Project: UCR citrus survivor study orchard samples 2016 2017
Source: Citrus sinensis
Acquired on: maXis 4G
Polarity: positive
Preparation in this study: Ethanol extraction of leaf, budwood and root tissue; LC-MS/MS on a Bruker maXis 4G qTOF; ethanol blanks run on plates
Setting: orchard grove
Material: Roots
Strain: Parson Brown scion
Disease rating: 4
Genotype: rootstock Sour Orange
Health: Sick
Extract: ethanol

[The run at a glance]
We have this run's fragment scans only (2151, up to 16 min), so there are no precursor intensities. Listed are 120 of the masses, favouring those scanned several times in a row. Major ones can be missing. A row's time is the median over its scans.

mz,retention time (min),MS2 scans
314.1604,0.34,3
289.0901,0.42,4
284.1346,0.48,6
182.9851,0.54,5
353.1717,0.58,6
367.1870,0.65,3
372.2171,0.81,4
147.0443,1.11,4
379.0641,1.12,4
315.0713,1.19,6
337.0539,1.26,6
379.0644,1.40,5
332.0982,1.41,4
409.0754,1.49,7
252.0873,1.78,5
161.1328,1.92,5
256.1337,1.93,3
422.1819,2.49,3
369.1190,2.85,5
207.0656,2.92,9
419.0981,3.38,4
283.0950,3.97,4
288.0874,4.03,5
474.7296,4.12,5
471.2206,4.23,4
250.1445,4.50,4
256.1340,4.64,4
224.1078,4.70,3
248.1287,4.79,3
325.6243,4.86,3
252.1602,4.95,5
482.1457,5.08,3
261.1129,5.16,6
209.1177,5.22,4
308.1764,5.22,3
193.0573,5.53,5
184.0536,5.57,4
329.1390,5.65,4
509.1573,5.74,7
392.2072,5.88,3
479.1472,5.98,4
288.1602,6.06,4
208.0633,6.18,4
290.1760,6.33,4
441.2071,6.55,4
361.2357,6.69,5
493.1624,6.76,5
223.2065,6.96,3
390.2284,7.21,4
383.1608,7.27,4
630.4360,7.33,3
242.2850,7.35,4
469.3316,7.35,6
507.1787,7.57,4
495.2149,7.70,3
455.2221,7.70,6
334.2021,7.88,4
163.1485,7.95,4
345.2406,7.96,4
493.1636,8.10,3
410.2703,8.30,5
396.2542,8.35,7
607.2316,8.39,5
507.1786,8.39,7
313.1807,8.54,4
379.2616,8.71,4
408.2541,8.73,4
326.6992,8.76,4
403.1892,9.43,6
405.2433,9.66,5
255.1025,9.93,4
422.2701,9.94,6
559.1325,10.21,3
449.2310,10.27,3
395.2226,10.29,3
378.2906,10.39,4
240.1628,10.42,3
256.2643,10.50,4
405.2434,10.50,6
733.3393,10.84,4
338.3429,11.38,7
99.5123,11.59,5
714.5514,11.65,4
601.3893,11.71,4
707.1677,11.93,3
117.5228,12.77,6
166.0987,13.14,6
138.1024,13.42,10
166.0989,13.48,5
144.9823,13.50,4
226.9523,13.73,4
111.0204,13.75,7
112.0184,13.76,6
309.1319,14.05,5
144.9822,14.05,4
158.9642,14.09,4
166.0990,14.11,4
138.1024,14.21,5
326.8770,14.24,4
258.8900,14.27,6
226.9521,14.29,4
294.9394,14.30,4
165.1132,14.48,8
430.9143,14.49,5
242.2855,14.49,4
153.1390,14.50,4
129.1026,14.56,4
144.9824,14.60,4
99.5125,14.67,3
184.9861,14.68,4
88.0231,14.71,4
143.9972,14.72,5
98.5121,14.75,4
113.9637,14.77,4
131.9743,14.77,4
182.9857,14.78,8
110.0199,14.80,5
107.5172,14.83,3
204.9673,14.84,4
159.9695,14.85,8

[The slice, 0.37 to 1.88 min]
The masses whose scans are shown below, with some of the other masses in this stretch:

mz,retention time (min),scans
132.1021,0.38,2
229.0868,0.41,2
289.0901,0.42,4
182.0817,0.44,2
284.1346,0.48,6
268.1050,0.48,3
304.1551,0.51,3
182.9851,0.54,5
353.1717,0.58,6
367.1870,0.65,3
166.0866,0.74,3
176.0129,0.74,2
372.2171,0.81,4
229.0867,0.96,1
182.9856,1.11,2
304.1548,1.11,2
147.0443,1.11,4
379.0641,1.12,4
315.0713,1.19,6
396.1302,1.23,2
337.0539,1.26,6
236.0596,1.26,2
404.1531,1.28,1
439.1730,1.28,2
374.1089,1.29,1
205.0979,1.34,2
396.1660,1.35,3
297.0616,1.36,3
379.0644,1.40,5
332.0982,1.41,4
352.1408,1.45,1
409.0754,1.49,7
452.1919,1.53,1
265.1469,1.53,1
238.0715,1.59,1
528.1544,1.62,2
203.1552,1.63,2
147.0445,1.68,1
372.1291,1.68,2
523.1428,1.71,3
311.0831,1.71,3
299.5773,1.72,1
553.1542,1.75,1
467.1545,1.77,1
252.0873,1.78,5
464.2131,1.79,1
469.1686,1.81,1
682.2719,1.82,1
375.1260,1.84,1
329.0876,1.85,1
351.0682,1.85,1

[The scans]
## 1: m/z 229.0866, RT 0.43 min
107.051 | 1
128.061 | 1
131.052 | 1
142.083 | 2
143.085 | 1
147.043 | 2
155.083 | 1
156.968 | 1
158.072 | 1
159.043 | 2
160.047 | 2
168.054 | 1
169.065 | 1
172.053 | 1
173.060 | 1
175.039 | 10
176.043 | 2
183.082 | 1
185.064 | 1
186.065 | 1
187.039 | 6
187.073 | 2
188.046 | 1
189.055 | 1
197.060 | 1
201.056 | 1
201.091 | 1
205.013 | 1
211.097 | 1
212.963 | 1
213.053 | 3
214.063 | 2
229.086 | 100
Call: Composition C14H13O3+; not identified further.
Peak formulas, by exact mass: m/z 229.086 precursor; m/z 213.053 C13H9O3+ (loss of CH4); m/z 201.091 C13H13O2+ (loss of CO); m/z 201.056 C12H9O3+ (loss of C2H4); m/z 197.060 C13H9O2+ (loss of CH4O); m/z 189.055 C11H9O3+ (loss of C3H4); m/z 187.039 C11H7O3+ (loss of C3H6); m/z 183.082 C13H11O+ (loss of CH2O2); m/z 175.039 C10H7O3+ (loss of C4H6); m/z 173.060 C11H9O2+ (loss of C3H4O); m/z 169.065 C12H9O+ (loss of C2H4O2); m/z 159.043 C10H7O2+ (loss of C4H6O); m/z 107.051 C7H7O+ (loss of C7H6O2)

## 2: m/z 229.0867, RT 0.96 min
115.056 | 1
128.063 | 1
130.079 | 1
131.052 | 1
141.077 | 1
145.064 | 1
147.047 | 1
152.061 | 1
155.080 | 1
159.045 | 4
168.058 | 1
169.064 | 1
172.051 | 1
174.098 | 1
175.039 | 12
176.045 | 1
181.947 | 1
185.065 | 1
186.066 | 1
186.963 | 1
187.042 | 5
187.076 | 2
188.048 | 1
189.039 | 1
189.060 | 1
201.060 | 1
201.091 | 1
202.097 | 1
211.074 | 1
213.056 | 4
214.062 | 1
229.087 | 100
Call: C14H13O3+; most likely C14H12O3 as [M+H]+. No structure assigned.
Peak formulas, by exact mass: m/z 229.087 precursor; m/z 213.056 C13H9O3+ (loss of CH4); m/z 211.074 C14H11O2+ (loss of H2O); m/z 201.091 C13H13O2+ (loss of CO); m/z 187.076 C12H11O2+ (loss of C2H2O); m/z 175.039 C10H7O3+ (loss of C4H6); m/z 169.064 C12H9O+ (loss of C2H4O2); m/z 159.045 C10H7O2+ (loss of C4H6O); m/z 145.064 C10H9O+ (loss of C4H4O2); m/z 115.056 C9H7+ (loss of C5H6O3)
Ranked candidates for C14H12O3 [M+H]+: Seselin, CC1(C)C=Cc2c(ccc3ccc(=O)oc23)O1: 0.19; Xanthyletin, CC1(C)C=Cc2cc3ccc(=O)oc3cc2O1: 0.11; other: 0.70

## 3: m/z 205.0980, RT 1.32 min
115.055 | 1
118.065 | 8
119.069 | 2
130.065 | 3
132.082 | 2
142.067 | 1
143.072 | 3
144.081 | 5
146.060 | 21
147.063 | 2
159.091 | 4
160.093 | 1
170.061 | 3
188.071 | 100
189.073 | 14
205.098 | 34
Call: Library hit: Tryptophan; C11H12N2O2; [M+H]+; NC(Cc1c[nH]c2ccccc12)C(=O)O. Ambiguous: O=C(O)CNCc1c[nH]c2ccccc12 fits too.
Peak formulas, by exact mass: m/z 205.098 precursor; m/z 188.071 C11H10NO2+ (loss of NH3); m/z 170.061 C11H8NO+ (loss of H2O + NH3); m/z 159.091 C10H11N2+ (loss of CH2O2); m/z 146.060 C9H8NO+ (loss of C2H5NO); m/z 144.081 C10H10N+ (loss of CH3NO2); m/z 132.082 C9H10N+ (loss of C2H3NO2); m/z 118.065 C8H8N+ (loss of C3H5NO2)

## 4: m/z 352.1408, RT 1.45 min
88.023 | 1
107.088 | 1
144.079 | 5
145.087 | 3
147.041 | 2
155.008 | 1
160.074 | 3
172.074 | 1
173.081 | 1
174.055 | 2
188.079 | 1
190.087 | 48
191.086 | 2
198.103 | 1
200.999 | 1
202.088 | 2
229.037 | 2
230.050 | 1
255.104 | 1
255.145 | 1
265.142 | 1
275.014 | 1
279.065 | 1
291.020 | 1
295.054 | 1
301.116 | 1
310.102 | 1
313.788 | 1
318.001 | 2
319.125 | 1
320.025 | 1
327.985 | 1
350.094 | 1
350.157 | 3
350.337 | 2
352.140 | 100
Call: C17H22NO7+; most likely C17H21NO7 as [M+H]+. No structure assigned. This scan alone may not settle the call.
Peak formulas, by exact mass: m/z 352.140 precursor; m/z 191.086 C15H11+; m/z 190.087 C11H12NO2+ (loss of C6H10O5); m/z 145.087 C7H13O3+
Ranked candidates for C17H21NO7 [M+H]+: Cn1c(=O)cc(COC2OC(CO)C(O)C(O)C2O)c2ccccc21 (in silico): 0.07; Cn1c(COC2OC(CO)C(O)C(O)C2O)cc(=O)c2ccccc21 (in silico): 0.06; other: 0.87

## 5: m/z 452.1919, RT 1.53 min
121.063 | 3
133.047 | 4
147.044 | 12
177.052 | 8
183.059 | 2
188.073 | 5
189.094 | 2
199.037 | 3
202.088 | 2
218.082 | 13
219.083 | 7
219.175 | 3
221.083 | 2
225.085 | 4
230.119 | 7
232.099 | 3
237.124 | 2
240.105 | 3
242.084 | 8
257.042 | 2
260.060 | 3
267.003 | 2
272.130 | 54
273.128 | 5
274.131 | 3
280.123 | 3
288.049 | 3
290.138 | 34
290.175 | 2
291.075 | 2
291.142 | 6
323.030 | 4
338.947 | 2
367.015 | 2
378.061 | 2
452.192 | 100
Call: C22H30NO9+; most likely C22H29NO9 as [M+H]+. No structure assigned.
Peak formulas, by exact mass: m/z 452.192 precursor; m/z 290.175 C17H24NO3+ (loss of C5H6O6); m/z 290.138 C16H20NO4+ (loss of C6H10O5); m/z 273.128 C20H17O+; m/z 272.130 C16H18NO3+ (loss of C6H12O6); m/z 230.119 C14H16NO2+; m/z 221.083 C12H13O4+; m/z 219.175 C15H23O+; m/z 218.082 C12H12NO3+; m/z 147.044 C9H7O2+

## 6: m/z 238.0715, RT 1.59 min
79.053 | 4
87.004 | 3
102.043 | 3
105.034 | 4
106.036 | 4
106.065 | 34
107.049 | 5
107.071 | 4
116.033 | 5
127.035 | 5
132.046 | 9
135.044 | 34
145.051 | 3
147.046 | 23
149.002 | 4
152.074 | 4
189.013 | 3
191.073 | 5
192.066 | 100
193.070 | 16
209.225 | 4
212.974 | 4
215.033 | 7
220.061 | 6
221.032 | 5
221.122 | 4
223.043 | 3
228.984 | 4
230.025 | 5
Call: C11H12NO5+; most likely C11H11NO5 as [M+H]+. No structure assigned. This scan alone may not settle the call.
Peak formulas, by exact mass: m/z 220.061 C11H10NO4+ (loss of H2O); m/z 192.066 C10H10NO3+ (loss of CH2O2); m/z 135.044 C8H7O2+ (loss of C3H5NO3); m/z 107.049 C7H7O+ (loss of C4H5NO4); m/z 106.065 C7H8N+ (loss of C4H4O5)

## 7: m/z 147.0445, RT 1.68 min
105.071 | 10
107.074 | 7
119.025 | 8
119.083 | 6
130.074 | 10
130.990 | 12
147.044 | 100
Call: Ion formula probably C9H7O2+. This scan alone may not settle the call.

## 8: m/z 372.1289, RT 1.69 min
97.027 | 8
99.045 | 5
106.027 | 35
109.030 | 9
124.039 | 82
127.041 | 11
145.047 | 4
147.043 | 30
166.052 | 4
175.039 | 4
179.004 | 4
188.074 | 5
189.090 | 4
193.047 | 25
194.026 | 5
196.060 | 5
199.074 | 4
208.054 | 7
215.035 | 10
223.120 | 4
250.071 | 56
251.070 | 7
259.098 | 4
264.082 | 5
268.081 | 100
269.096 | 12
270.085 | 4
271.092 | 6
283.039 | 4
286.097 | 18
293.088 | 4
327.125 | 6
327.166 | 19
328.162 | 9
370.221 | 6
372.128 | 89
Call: C16H22NO9+; most likely C16H21NO9 as [M+H]+. No structure assigned.
Peak formulas, by exact mass: m/z 372.128 precursor; m/z 293.088 C11H17O9+ (loss of C5H5N); m/z 268.081 C12H14NO6+ (loss of C4H8O3); m/z 259.098 C15H15O4+; m/z 250.071 C12H12NO5+ (loss of C4H10O4); m/z 199.074 C13H11O2+; m/z 196.060 C9H10NO4+ (loss of C7H12O5); m/z 189.090 C12H13O2+ (loss of C4H9NO7); m/z 175.039 C10H7O3+ (loss of C6H15NO6); m/z 147.043 C9H7O2+; m/z 124.039 C6H6NO2+; m/z 109.030 C6H5O2+; m/z 106.027 C6H4NO+; m/z 99.045 C5H7O2+
Ranked candidates for C16H21NO9 [M+H]+: CC(C)(OC1OC(COC(=O)c2cccnc2)C(O)C(O)C1O)C(=O)O (in silico): 0.13; other: 0.87

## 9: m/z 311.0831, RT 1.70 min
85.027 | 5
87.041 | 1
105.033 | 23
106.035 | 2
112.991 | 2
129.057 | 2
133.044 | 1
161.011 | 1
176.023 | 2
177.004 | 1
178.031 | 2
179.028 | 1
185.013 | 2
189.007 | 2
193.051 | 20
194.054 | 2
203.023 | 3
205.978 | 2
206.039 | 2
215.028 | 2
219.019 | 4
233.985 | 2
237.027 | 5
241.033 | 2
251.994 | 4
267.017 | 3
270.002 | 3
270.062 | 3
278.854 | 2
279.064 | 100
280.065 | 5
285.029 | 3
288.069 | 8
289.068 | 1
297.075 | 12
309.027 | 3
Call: Reads as metal adduct ion.

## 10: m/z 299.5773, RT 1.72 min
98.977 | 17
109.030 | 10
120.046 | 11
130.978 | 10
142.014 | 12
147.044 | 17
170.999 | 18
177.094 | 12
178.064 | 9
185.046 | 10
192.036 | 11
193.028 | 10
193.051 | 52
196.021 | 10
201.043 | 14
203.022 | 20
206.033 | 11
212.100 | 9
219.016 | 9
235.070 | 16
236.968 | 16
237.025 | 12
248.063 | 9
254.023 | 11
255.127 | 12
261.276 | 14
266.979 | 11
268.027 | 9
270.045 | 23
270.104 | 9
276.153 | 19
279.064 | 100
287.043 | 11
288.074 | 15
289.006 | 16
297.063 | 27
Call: Unassigned.

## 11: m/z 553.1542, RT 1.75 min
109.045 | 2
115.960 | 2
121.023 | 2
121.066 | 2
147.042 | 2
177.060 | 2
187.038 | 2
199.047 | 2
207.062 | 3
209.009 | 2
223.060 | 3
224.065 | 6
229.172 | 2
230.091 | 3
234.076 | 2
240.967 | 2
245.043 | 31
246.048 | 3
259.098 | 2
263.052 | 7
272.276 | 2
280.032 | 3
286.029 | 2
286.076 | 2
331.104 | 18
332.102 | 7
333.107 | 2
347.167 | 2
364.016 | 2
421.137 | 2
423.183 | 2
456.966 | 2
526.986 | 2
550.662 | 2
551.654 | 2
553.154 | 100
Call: C23H30NaO14+; most likely C23H30O14 as [M+Na]+. No structure assigned.
Peak formulas, by exact mass: m/z 553.154 precursor; m/z 421.137 C17H25O12+ (loss of C6H5NaO2); m/z 331.104 C14H19O9+; m/z 263.052 C11H12NaO6+; m/z 259.098 C15H15O4+; m/z 223.060 C11H11O5+; m/z 209.009 C9H5O6+; m/z 207.062 C9H12NaO4+; m/z 199.047 C5H11O8+; m/z 147.042 C7H8NaO2+; m/z 121.066 C8H9O+
Ranked candidates for C23H30O14 [M+Na]+: COc1cc2ccc(=O)oc2c(OC2OC(COC3OC(C)C(O)C(O)C3O)C(O)C(O)C2O)c1OC: 0.15; COc1c(O)c(OC2OC(COC3OC(C)C(O)C(O)C3O)C(O)C(O)C2O)cc2oc(C)cc(=O)c12: 0.06; other: 0.79

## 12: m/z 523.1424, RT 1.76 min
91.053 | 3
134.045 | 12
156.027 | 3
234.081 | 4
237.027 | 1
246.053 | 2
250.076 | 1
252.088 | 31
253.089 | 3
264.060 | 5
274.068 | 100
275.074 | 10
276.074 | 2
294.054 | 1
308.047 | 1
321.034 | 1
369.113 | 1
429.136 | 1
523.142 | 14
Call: C22H28NaO13+; most likely C22H28O13 as [M+Na]+. No structure assigned. This ion alone may not settle the call.

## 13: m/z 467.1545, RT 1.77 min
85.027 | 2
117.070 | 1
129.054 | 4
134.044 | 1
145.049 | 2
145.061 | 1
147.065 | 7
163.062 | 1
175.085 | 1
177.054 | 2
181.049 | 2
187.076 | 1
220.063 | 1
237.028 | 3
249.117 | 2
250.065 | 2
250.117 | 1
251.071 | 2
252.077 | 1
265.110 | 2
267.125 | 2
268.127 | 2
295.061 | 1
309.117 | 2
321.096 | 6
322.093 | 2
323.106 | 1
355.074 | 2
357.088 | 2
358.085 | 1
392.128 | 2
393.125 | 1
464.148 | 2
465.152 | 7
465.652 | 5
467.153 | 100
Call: Ion formula probably C20H28NaO11+. This ion alone may not settle the call.
Peak formulas, by exact mass: m/z 467.153 precursor; m/z 321.096 C14H18NaO7+ (loss of C6H10O4); m/z 267.125 C14H19O5+; m/z 251.071 C16H11O3+; m/z 187.076 C12H11O2+; m/z 181.049 C9H9O4+; m/z 177.054 C10H9O3+; m/z 147.065 C6H11O4+; m/z 145.061 C8H10NaO+; m/z 145.049 C6H9O4+; m/z 117.070 C9H9+; m/z 85.027 C2H6NaO2+

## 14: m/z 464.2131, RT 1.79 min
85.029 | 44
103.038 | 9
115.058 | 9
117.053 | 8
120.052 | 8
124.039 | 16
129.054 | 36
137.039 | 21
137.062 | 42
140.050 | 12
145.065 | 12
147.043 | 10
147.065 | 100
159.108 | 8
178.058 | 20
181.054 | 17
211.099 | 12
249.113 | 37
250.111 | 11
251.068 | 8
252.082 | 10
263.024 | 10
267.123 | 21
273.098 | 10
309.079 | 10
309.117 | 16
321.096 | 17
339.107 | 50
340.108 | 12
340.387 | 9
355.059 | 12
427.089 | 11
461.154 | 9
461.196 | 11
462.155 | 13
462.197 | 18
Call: C20H34NO11+; most likely C20H30O11 as [M+NH4]+. No structure assigned.
Peak formulas, by exact mass: m/z 309.117 C12H21O9+ (loss of C8H13NO2); m/z 273.098 C12H17O7+ (loss of C8H17NO4); m/z 267.123 C14H19O5+ (loss of C6H15NO6); m/z 252.082 C19H10N+; m/z 249.113 C14H17O4+; m/z 147.065 C6H11O4+; m/z 147.043 C9H7O2+; m/z 145.065 C10H9O+; m/z 129.054 C6H9O3+; m/z 117.053 C5H9O3+; m/z 103.038 C4H7O3+; m/z 85.029 C4H5O2+
Ranked candidates for C20H30O11 [M+NH4]+: COc1cc(C)ccc1OC1OC(COC2OC(C)C(O)C(O)C2O)C(O)C(O)C1O: 0.14; crosatoside B, CC1OC(OC2C(OCCc3ccc(O)cc3)OC(CO)C(O)C2O)C(O)C(O)C1O: 0.07; CC1OC(OCC2OC(OCC(O)c3ccccc3)C(O)C(O)C2O)C(O)C(O)C1O: 0.04; other: 0.75

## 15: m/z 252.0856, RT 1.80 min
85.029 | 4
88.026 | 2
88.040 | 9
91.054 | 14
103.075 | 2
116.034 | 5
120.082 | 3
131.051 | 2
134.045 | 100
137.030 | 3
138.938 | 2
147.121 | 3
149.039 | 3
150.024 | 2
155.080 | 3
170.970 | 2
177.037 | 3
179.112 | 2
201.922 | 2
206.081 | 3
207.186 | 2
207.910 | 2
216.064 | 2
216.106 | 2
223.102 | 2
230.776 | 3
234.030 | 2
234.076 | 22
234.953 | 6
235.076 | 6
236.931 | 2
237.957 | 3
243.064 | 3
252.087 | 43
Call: Likely Phenylacetylaspartic acid, O=C(O)CC(NC(=O)Cc1ccccc1)C(=O)O (C12H13NO5, [M+H]+). Class: Carboxylic acids and derivatives.
Peak formulas, by exact mass: m/z 252.087 precursor; m/z 234.076 C12H12NO4+ (loss of H2O); m/z 134.045 C4H8NO4+ from *NC(CC(=O)O)C(=O)O; m/z 116.034 C4H6NO3+ (loss of C8H8O2); m/z 91.054 C7H7+ benzyl/tropylium; m/z 88.040 C3H6NO2+ (loss of C9H8O3); m/z 85.029 C4H5O2+ (loss of C8H9NO3)
Ranked candidates for C12H13NO5 [M+H]+: Phenylacetylaspartic acid, O=C(O)CC(NC(=O)Cc1ccccc1)C(=O)O: 0.88; other: 0.12

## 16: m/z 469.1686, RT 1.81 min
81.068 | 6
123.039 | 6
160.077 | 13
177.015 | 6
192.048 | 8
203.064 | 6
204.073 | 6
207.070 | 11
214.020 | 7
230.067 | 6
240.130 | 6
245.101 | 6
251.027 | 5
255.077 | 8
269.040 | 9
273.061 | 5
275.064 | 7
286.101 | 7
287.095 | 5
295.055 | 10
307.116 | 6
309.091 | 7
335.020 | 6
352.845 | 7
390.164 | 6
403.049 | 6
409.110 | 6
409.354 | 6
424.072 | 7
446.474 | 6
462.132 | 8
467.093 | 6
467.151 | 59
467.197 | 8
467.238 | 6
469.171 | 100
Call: Appears at about the same time as scan 14, and the two masses fit one molecule, C20H30O11, as [M+NH4]+ there and [M+Na]+ here. That would make the ion C20H30NaO11+.

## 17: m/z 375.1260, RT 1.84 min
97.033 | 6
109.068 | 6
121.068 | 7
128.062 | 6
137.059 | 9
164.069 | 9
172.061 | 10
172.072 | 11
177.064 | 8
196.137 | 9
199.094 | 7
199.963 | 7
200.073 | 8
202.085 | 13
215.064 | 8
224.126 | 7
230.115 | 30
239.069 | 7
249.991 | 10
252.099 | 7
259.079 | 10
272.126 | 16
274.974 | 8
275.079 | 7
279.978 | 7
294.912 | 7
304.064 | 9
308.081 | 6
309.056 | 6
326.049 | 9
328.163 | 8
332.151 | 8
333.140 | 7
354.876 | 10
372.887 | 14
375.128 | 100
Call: Precursor loses C6H8O6 to 199.094.

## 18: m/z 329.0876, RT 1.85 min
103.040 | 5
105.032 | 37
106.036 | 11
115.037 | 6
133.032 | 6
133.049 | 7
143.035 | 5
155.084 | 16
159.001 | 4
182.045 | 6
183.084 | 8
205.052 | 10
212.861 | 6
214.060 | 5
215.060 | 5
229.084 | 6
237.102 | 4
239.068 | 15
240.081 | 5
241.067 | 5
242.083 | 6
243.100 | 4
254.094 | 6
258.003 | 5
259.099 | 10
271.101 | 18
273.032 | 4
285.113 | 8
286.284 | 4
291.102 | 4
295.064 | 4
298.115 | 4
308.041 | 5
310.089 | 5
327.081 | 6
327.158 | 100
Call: Ion formula probably C14H17O9+. This scan alone may not settle the call. Some main peaks are unassigned, so the spectrum may be mixed.

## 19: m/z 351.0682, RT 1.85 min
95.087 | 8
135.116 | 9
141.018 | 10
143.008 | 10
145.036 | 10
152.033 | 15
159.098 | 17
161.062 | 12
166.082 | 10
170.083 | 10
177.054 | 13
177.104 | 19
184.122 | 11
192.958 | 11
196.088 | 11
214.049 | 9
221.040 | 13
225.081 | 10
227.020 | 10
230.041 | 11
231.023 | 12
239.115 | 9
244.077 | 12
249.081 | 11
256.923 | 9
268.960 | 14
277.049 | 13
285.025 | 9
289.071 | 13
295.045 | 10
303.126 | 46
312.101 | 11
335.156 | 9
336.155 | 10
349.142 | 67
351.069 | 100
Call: Ion formula probably C14H16NaO9+. This ion alone may not settle the call. Some main peaks are unassigned, so the spectrum may be mixed.

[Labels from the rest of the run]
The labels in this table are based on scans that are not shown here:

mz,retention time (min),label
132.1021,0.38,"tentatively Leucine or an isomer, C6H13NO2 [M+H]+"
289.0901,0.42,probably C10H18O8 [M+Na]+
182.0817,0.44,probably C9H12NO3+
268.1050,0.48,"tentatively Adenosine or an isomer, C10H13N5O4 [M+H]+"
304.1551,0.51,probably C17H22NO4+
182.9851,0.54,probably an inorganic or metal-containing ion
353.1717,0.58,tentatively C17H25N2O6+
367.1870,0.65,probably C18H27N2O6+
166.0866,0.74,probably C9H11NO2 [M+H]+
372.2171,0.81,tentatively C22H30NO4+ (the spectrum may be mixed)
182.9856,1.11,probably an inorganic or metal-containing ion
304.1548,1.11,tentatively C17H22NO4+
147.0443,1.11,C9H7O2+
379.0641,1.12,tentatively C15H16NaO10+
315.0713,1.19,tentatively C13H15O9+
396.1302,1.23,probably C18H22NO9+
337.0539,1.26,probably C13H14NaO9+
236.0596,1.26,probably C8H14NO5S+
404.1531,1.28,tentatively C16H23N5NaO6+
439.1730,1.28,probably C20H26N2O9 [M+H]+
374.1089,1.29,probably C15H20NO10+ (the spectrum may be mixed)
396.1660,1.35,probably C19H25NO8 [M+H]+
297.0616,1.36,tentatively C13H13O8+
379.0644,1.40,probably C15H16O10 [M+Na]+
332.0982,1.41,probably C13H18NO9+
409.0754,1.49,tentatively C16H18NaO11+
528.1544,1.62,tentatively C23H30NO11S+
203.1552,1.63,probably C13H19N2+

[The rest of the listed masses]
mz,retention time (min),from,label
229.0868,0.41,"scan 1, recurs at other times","C14H13O3+ (perhaps background, or a peak's tail)"
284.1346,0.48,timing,probably [M+NH4]+ of the molecule that gives 289.0901 (C10H18O8)
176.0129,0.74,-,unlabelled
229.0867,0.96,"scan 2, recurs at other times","probably C14H12O3 [M+H]+ (perhaps background, or a peak's tail)"
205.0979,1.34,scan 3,"putatively Tryptophan or an isomer, C11H12N2O2 [M+H]+"
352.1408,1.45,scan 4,probably C17H21NO7 [M+H]+
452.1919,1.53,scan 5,probably C22H29NO9 [M+H]+
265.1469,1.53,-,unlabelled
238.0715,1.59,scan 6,probably C11H11NO5 [M+H]+
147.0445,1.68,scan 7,tentatively C9H7O2+
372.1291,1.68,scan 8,probably C16H21NO9 [M+H]+
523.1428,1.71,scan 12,probably C22H28O13 [M+Na]+
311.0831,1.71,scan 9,probably a metal adduct ion
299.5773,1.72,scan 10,unlabelled
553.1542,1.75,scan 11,probably C23H30O14 [M+Na]+
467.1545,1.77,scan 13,tentatively C20H28NaO11+
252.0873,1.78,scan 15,"likely Phenylacetylaspartic acid, C12H13NO5 [M+H]+"
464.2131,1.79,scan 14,probably C20H30O11 [M+NH4]+
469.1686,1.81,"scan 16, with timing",probably [M+Na]+ of the molecule that gives 464.2131 (C20H30O11)
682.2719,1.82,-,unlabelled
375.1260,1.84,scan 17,unlabelled
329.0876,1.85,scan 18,tentatively C14H17O9+ (the spectrum may be mixed)
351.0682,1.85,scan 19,tentatively C14H16NaO9+ (the spectrum may be mixed)

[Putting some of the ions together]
- At 0.42 min, 2 masses probably come from one molecule, C10H18O8: 289.0901 [M+Na]+ and 284.1346 [M+NH4]+.
- At 1.79 min, 2 masses probably come from one molecule, C20H30O11: 464.2131 [M+NH4]+ and 469.1686 [M+Na]+.